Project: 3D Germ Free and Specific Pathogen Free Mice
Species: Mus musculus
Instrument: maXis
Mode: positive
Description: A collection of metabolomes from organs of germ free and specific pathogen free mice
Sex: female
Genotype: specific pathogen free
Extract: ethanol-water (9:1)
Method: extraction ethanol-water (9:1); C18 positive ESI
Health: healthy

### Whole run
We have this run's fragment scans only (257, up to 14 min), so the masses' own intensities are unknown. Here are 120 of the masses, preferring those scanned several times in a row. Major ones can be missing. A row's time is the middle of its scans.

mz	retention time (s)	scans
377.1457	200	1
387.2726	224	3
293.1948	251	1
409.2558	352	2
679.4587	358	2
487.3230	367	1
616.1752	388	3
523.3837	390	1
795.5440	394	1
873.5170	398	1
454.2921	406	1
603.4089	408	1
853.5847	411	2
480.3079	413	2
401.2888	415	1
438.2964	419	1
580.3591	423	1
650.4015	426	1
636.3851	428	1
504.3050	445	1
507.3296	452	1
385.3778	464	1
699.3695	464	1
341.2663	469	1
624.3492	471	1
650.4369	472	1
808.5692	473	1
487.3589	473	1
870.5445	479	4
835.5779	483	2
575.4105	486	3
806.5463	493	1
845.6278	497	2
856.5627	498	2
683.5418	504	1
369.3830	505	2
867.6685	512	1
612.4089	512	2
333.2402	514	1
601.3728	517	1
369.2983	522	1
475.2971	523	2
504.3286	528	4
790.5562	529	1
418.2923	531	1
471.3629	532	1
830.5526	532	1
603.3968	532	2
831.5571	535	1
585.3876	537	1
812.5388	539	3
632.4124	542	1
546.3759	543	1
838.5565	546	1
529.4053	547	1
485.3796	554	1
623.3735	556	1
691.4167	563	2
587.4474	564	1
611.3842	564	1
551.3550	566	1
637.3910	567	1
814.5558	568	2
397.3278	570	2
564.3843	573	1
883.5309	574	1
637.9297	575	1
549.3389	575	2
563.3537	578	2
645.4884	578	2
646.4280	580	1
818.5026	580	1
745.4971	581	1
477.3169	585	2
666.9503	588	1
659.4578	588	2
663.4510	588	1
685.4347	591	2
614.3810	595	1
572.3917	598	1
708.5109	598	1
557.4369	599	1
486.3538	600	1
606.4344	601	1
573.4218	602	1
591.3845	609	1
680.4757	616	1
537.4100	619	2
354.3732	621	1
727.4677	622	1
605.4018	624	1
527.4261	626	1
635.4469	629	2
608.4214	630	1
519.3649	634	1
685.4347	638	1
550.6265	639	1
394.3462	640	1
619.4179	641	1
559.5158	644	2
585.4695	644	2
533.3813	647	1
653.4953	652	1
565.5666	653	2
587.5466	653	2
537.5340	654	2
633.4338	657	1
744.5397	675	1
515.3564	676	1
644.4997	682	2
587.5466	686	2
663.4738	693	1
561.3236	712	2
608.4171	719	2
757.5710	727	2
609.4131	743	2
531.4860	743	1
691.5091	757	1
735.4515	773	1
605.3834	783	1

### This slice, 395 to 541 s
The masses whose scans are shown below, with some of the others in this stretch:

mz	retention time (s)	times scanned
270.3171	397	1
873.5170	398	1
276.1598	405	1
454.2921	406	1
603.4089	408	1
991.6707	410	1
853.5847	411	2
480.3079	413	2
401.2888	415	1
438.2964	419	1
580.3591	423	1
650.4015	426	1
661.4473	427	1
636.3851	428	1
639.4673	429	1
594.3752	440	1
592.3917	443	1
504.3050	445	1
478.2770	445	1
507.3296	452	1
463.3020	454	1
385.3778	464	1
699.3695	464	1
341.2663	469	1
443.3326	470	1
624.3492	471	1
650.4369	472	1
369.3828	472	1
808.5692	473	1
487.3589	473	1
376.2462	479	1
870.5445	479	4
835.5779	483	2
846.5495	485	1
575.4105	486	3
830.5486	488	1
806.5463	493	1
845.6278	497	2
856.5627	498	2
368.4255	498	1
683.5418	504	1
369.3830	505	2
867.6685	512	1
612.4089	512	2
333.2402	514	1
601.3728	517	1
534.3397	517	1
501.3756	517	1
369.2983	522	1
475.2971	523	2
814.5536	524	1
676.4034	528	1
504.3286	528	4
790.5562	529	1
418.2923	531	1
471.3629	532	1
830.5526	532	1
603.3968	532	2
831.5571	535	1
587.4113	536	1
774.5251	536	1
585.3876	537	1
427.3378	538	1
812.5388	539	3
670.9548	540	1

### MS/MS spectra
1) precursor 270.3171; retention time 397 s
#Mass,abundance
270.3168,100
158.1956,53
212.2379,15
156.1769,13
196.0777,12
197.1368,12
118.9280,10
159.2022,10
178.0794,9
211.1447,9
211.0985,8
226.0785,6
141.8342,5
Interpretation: Best ion formula, uncertain: C18H40N+. This scan alone may not settle the call.

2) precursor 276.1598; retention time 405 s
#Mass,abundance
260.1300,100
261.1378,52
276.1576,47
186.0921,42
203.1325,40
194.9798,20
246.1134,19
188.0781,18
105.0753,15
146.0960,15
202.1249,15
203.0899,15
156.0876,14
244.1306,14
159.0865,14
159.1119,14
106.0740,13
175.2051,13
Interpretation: Best ion formula, uncertain: C16H22NO3+. This scan alone may not settle the call. Some main peaks are unassigned, so the spectrum may be mixed.

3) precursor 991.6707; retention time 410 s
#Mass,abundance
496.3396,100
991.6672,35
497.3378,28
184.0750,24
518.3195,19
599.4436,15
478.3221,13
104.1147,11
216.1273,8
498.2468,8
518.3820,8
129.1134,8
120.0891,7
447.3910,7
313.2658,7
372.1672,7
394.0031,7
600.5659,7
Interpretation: Ion formula C48H101N2O14P2+; adduct and structure open. This scan alone may not settle the call. Estimated probability 0.95.
Fragment ions: m/z 991.6672 C48H101N2O14P2+ (precursor); m/z 518.3820 C31H52NO5+; m/z 184.0750 C12H10NO+

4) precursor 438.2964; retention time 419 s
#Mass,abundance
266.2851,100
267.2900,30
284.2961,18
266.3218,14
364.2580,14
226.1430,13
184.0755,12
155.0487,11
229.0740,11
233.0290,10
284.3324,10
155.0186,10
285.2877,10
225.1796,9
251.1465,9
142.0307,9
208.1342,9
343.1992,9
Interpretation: Probably LPE O-16:1, C21H44NO6P, as [M+H]+. This scan alone may not settle the call. Estimated probability 0.70.
Fragment ions: m/z 284.3324 C19H42N+; m/z 284.2961 C18H38NO+; m/z 266.2851 C18H36N+; m/z 226.1430 C12H20NO3+; m/z 208.1342 C12H18NO2+; m/z 155.0487 C11H7O+

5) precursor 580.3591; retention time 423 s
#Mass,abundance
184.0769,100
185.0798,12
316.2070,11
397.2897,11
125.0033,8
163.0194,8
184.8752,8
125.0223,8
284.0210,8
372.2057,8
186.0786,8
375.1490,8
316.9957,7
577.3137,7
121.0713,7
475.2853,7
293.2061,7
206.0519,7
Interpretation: Best ion formula, uncertain: C28H55NO9P+. This scan alone may not settle the call.

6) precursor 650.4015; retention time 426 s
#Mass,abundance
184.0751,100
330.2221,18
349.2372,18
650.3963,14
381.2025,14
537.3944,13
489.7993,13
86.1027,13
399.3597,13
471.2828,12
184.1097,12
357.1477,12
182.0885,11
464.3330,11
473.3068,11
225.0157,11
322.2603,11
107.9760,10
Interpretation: Best ion formula, uncertain: C32H61NO10P+. Estimated probability 0.57. Likely class: Glycerophospholipids.
Fragment ions: m/z 650.3963 C32H61NO10P+ (precursor); m/z 399.3597 C28H47O+; m/z 381.2025 C17H34O7P+; m/z 349.2372 C21H33O4+; m/z 330.2221 C24H28N+; m/z 322.2603 C16H36NO5+; m/z 225.0157 C6H10O7P+; m/z 184.1097 C6H19NO3P+; m/z 184.0751 C12H10NO+

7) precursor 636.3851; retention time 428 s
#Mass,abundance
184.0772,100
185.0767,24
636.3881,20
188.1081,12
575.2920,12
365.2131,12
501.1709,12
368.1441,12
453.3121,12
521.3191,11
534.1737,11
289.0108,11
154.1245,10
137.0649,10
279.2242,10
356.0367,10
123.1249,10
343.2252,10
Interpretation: Best ion formula, uncertain: C31H59NO10P+. This scan alone may not settle the call.

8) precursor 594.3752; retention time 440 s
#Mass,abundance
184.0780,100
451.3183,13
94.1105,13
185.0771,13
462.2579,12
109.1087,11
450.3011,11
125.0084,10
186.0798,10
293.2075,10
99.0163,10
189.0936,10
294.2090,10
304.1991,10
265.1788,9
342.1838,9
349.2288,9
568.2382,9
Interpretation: Best ion formula, uncertain: C29H57NO9P+. This scan alone may not settle the call. Some main peaks are unassigned, so the spectrum may be mixed.

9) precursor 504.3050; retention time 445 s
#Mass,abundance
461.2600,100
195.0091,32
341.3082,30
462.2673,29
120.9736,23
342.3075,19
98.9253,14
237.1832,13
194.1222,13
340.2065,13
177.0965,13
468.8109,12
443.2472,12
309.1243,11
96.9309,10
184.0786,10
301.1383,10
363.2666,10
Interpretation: Ion formula C23H48NNaO7P+; adduct and structure open.

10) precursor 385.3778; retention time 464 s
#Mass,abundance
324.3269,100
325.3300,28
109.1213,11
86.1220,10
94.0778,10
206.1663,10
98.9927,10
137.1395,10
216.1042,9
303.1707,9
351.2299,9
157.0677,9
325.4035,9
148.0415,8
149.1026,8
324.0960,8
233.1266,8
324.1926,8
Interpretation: Best ion formula, uncertain: C23H49N2O2+. This scan alone may not settle the call. Estimated probability 0.79.
Possible structures for C23H48N2O2 [M+H]+ (probability): 13% N,N-dimethyl-3-(octadecanoylamino)propan-1-amine oxide, CCCCCCCCCCCCCCCCCC(=O)NCCC[N+](C)(C)[O-]; 87% none of these
Fragment ions: m/z 324.3269 C21H42NO+ (C2H7NO lost)

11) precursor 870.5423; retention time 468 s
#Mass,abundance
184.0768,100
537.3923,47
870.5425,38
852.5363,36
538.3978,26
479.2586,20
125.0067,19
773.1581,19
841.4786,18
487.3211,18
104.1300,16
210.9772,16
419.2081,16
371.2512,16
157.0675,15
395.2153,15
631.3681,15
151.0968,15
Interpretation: Best ion formula, uncertain: C46H81NO12P+. This scan alone may not settle the call. Estimated probability 0.84.
Fragment ions: m/z 870.5425 C46H81NO12P+ (precursor); m/z 852.5363 C46H79NO11P+ (H2O lost); m/z 538.3978 C27H56NO9+; m/z 419.2081 C23H31O7+; m/z 184.0768 C12H10NO+; m/z 151.0968 C6H15O4+

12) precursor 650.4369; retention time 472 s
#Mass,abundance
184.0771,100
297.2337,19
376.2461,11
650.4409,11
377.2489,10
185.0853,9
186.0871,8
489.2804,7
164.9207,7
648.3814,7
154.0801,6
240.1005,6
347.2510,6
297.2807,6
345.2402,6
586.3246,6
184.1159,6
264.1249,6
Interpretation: Best ion formula, uncertain: C33H65NO9P+. This scan alone may not settle the call.

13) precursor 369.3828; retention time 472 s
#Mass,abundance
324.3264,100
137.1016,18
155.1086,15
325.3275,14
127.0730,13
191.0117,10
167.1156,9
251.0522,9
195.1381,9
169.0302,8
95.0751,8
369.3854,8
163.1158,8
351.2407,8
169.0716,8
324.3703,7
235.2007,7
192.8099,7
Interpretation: Likely formula C23H48N2O ([M+H]+, ion C23H49N2O+). Estimated probability 0.73.
Possible structures for C23H48N2O [M+H]+ (probability): 46% Stearamidopropyl dimethylamine, CCCCCCCCCCCCCCCCCC(=O)NCCCN(C)C; 10% N-[3-(dimethylamino)propyl]-16-methylheptadecanamide, CC(C)CCCCCCCCCCCCCCC(=O)NCCCN(C)C; 5% N-[1-(dimethylamino)propan-2-yl]octadecanamide, CCCCCCCCCCCCCCCCCC(=O)NC(C)CN(C)C; 39% none of these
Fragment ions: m/z 369.3854 C23H49N2O+ (precursor); m/z 324.3264 C21H42NO+ (C2H7N lost)

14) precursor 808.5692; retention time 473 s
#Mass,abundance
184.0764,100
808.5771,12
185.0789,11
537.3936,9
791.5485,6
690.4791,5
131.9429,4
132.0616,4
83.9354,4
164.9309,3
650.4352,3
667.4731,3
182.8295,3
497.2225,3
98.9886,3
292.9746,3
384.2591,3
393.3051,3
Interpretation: Likely formula C42H82NO11P ([M+H]+, ion C42H83NO11P+). Estimated probability 0.85. Likely class: Glycerophospholipids.
Possible structures (probability): 47% CCCCCCCCCCCCCCCC(=O)OCC(COP(=O)([O-])OCC[N+](C)(C)C)OC(=O)CCCCCCCC1OOC(CCCCCCCC)O1 as [M+H]+; 3% CCCCCCCCCCCCCCCC(=O)OCC(COP(=O)(O)OCC[N+](C)(C)C)OC(=O)CCCCCCCC1OOOC1CCCCCCCC as [M]+; 50% none of these
Fragment ions: m/z 808.5771 C42H83NO11P+ (precursor); m/z 537.3936 C28H58O7P+; m/z 184.0764 C12H10NO+

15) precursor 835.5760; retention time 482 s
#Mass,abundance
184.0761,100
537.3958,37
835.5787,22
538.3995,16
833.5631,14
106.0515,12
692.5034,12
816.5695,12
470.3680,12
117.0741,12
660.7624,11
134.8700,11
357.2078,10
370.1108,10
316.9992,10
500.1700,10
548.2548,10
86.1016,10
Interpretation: Best ion formula, uncertain: C43H84N2O11P+. This scan alone may not settle the call. Estimated probability 0.72.
Fragment ions: m/z 835.5787 C43H84N2O11P+ (precursor); m/z 692.5034 C40H71NO6P+; m/z 537.3958 C31H56NO4P+•; m/z 184.0761 C12H10NO+

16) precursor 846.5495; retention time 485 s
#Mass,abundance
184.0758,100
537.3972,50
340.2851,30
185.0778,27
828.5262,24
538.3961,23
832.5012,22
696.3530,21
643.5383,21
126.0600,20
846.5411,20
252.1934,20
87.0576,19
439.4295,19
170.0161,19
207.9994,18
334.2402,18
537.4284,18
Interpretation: Best ion formula, uncertain: C44H81NO12P+. This scan alone may not settle the call. Estimated probability 0.88.
Fragment ions: m/z 846.5411 C44H81NO12P+ (precursor); m/z 538.3961 C27H56NO9+; m/z 537.4284 C29H62O6P+; m/z 537.3972 C28H57O9+; m/z 439.4295 C32H55+; m/z 340.2851 C20H38NO3+; m/z 207.9994 C5H7NO6P+; m/z 184.0758 C12H10NO+

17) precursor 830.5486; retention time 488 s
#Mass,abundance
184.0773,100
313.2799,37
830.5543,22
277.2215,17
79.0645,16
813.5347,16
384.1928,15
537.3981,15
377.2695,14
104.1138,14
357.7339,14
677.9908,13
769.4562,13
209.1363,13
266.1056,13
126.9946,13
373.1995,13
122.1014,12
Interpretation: Ion formula C44H81NO11P+; adduct and structure open. This scan alone may not settle the call.

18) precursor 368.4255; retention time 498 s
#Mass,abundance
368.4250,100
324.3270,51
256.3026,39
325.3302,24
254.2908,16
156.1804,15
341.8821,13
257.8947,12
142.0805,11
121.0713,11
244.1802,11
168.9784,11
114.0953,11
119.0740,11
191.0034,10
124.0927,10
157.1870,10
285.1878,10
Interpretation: Best ion formula, uncertain: C25H54N+. This scan alone may not settle the call. Some main peaks are unassigned, so the spectrum may be mixed.

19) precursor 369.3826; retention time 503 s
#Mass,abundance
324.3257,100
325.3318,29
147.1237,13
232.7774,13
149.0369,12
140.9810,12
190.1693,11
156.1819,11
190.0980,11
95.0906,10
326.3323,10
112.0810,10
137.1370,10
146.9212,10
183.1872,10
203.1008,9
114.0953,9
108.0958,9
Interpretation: Best ion formula, uncertain: C23H49N2O+.

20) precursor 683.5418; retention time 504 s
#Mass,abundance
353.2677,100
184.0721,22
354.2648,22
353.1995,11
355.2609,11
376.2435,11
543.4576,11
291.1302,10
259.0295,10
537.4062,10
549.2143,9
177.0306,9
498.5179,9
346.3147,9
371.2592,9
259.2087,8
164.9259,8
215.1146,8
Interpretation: Ion formula C38H76NaO8+; adduct and structure open. This scan alone may not settle the call. Estimated probability 0.92.

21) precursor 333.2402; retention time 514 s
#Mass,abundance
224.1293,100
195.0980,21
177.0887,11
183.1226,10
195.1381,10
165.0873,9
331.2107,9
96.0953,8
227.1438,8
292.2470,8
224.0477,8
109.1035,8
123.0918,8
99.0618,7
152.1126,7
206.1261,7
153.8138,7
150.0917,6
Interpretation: Fragments with one fitting formula: 123.0918 C7H11N2+. Formula: undetermined. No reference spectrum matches.

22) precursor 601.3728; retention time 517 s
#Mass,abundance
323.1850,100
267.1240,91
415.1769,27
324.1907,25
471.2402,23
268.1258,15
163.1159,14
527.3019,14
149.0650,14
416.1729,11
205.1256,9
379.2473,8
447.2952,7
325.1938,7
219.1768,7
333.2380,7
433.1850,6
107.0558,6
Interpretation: Likely formula C35H52O8 ([M+H]+, ion C35H53O8+). Estimated probability 0.76. Likely class: Benzene and substituted derivatives.
Possible structures for C35H52O8 [M+H]+ (probability): 12% CC(C)(C)c1cc(CCC(=O)OCC(CO)(CO)COC(=O)CCc2cc(C(C)(C)C)c(O)c(C(C)(C)C)c2)ccc1O (in silico); 88% none of these
Fragment ions: m/z 527.3019 C31H43O7+ (C4H10O lost); m/z 471.2402 C27H35O7+; m/z 447.2952 C23H43O8+; m/z 433.1850 C23H29O8+; m/z 415.1769 C23H27O7+; m/z 379.2473 C22H35O5+; m/z 323.1850 C18H27O5+; m/z 267.1240 C14H19O5+

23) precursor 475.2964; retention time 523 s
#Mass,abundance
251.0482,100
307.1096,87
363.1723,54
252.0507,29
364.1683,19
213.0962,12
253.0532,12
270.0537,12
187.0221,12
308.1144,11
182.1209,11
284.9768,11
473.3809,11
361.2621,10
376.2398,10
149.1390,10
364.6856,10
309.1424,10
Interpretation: Best ion formula, uncertain: C28H44O4P+.

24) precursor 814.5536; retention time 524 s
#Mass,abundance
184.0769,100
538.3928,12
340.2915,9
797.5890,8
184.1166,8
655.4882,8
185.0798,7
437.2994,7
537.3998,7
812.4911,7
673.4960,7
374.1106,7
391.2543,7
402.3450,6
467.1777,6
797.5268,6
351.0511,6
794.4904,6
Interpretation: Best ion formula, uncertain: C44H81NO10P+. This scan alone may not settle the call.

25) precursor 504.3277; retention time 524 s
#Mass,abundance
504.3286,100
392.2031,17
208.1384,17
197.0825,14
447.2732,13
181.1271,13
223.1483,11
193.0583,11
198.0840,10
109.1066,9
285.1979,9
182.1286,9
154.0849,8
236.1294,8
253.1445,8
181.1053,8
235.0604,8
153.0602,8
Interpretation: Best ion formula, uncertain: C27H47NNaO6+. This scan alone may not settle the call.

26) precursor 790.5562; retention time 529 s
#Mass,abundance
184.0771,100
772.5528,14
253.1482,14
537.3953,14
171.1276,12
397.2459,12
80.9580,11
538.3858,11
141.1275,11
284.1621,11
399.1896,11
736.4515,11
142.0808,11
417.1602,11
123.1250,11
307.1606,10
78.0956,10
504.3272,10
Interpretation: Best ion formula, uncertain: C42H81NO10P+.

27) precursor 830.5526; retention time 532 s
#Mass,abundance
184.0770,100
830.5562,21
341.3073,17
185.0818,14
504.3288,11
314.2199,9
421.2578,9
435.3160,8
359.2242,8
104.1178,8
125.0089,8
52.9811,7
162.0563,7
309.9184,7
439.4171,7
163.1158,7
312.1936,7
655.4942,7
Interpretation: Best ion formula, uncertain: C44H81NO11P+.

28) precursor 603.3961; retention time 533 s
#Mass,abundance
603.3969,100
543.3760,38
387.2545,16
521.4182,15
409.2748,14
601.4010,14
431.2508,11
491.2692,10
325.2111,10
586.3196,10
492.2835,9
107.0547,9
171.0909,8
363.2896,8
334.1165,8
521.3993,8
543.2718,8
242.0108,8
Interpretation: Neutral losses: C2H4O2 to 543.3760. Fragments with one fitting formula: 171.0909 C11H11N2+. Formula: undetermined. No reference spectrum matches.

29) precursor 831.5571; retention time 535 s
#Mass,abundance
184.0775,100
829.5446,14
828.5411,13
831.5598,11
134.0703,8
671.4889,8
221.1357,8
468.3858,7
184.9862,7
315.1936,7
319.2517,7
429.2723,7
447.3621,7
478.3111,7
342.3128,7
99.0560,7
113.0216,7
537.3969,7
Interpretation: Best ion formula, uncertain: C44H81NO11P+. The selected precursor is its M+1 isotope peak.

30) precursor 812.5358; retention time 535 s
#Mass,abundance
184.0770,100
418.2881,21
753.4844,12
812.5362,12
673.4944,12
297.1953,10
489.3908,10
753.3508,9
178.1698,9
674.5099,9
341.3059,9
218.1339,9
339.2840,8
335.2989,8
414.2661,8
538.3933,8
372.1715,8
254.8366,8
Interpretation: Best ion formula, uncertain: C42H80NNaO10P+. This scan alone may not settle the call.

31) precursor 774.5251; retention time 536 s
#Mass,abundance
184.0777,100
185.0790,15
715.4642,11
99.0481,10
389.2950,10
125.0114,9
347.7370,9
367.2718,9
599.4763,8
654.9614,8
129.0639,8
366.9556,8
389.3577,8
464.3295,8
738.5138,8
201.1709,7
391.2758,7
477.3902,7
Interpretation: Best ion formula, uncertain: C41H77NO10P+. This scan alone may not settle the call. Some main peaks are unassigned, so the spectrum may be mixed.

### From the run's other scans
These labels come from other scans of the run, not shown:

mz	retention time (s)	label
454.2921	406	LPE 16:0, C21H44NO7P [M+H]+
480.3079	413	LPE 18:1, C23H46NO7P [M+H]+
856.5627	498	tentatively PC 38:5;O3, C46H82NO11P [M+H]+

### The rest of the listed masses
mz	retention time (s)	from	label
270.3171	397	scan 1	tentatively C18H40N+
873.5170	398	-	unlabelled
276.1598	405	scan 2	tentatively C16H22NO3+ (the spectrum may be mixed)
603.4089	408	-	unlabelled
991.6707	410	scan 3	probably C48H101N2O14P2+
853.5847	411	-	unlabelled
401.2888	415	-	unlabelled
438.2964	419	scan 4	likely LPE O-16:1, C21H44NO6P [M+H]+
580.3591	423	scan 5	tentatively C28H55NO9P+
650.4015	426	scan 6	tentatively C32H61NO10P+
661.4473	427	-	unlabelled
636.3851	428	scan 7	tentatively C31H59NO10P+
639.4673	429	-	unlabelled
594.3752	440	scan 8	tentatively C29H57NO9P+ (the spectrum may be mixed)
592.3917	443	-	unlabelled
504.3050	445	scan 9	probably C23H48NNaO7P+
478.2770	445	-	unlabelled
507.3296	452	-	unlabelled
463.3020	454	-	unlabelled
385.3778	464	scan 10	tentatively C23H49N2O2+
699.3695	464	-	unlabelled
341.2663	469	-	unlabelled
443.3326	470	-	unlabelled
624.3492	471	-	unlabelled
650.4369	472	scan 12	tentatively C33H65NO9P+
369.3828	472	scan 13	probably C23H48N2O [M+H]+
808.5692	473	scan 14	probably C42H82NO11P [M+H]+
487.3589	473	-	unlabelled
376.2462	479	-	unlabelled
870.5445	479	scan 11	tentatively C46H81NO12P+
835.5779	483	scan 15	tentatively C43H84N2O11P+
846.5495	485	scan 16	tentatively C44H81NO12P+
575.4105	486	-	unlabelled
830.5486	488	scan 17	probably C44H81NO11P+
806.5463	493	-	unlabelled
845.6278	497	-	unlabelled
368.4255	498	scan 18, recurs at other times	tentatively C25H54N+ (the spectrum may be mixed) (perhaps background, or a peak's tail)
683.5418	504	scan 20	probably C38H76NaO8+
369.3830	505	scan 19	tentatively C23H49N2O+
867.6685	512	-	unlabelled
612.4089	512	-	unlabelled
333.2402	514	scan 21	unlabelled
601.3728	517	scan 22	probably C35H52O8 [M+H]+
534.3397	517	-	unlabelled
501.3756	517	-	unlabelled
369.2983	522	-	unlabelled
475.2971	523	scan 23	tentatively C28H44O4P+
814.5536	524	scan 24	tentatively C44H81NO10P+
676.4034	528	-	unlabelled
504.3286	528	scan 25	tentatively C27H47NNaO6+
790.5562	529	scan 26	tentatively C42H81NO10P+
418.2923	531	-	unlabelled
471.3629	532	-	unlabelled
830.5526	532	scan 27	tentatively C44H81NO11P+
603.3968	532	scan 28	unlabelled
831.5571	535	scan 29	perhaps an isotope peak of C44H81NO11P+
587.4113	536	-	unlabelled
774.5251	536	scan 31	tentatively C41H77NO10P+ (the spectrum may be mixed)
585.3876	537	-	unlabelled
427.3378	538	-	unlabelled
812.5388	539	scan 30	tentatively C42H80NNaO10P+
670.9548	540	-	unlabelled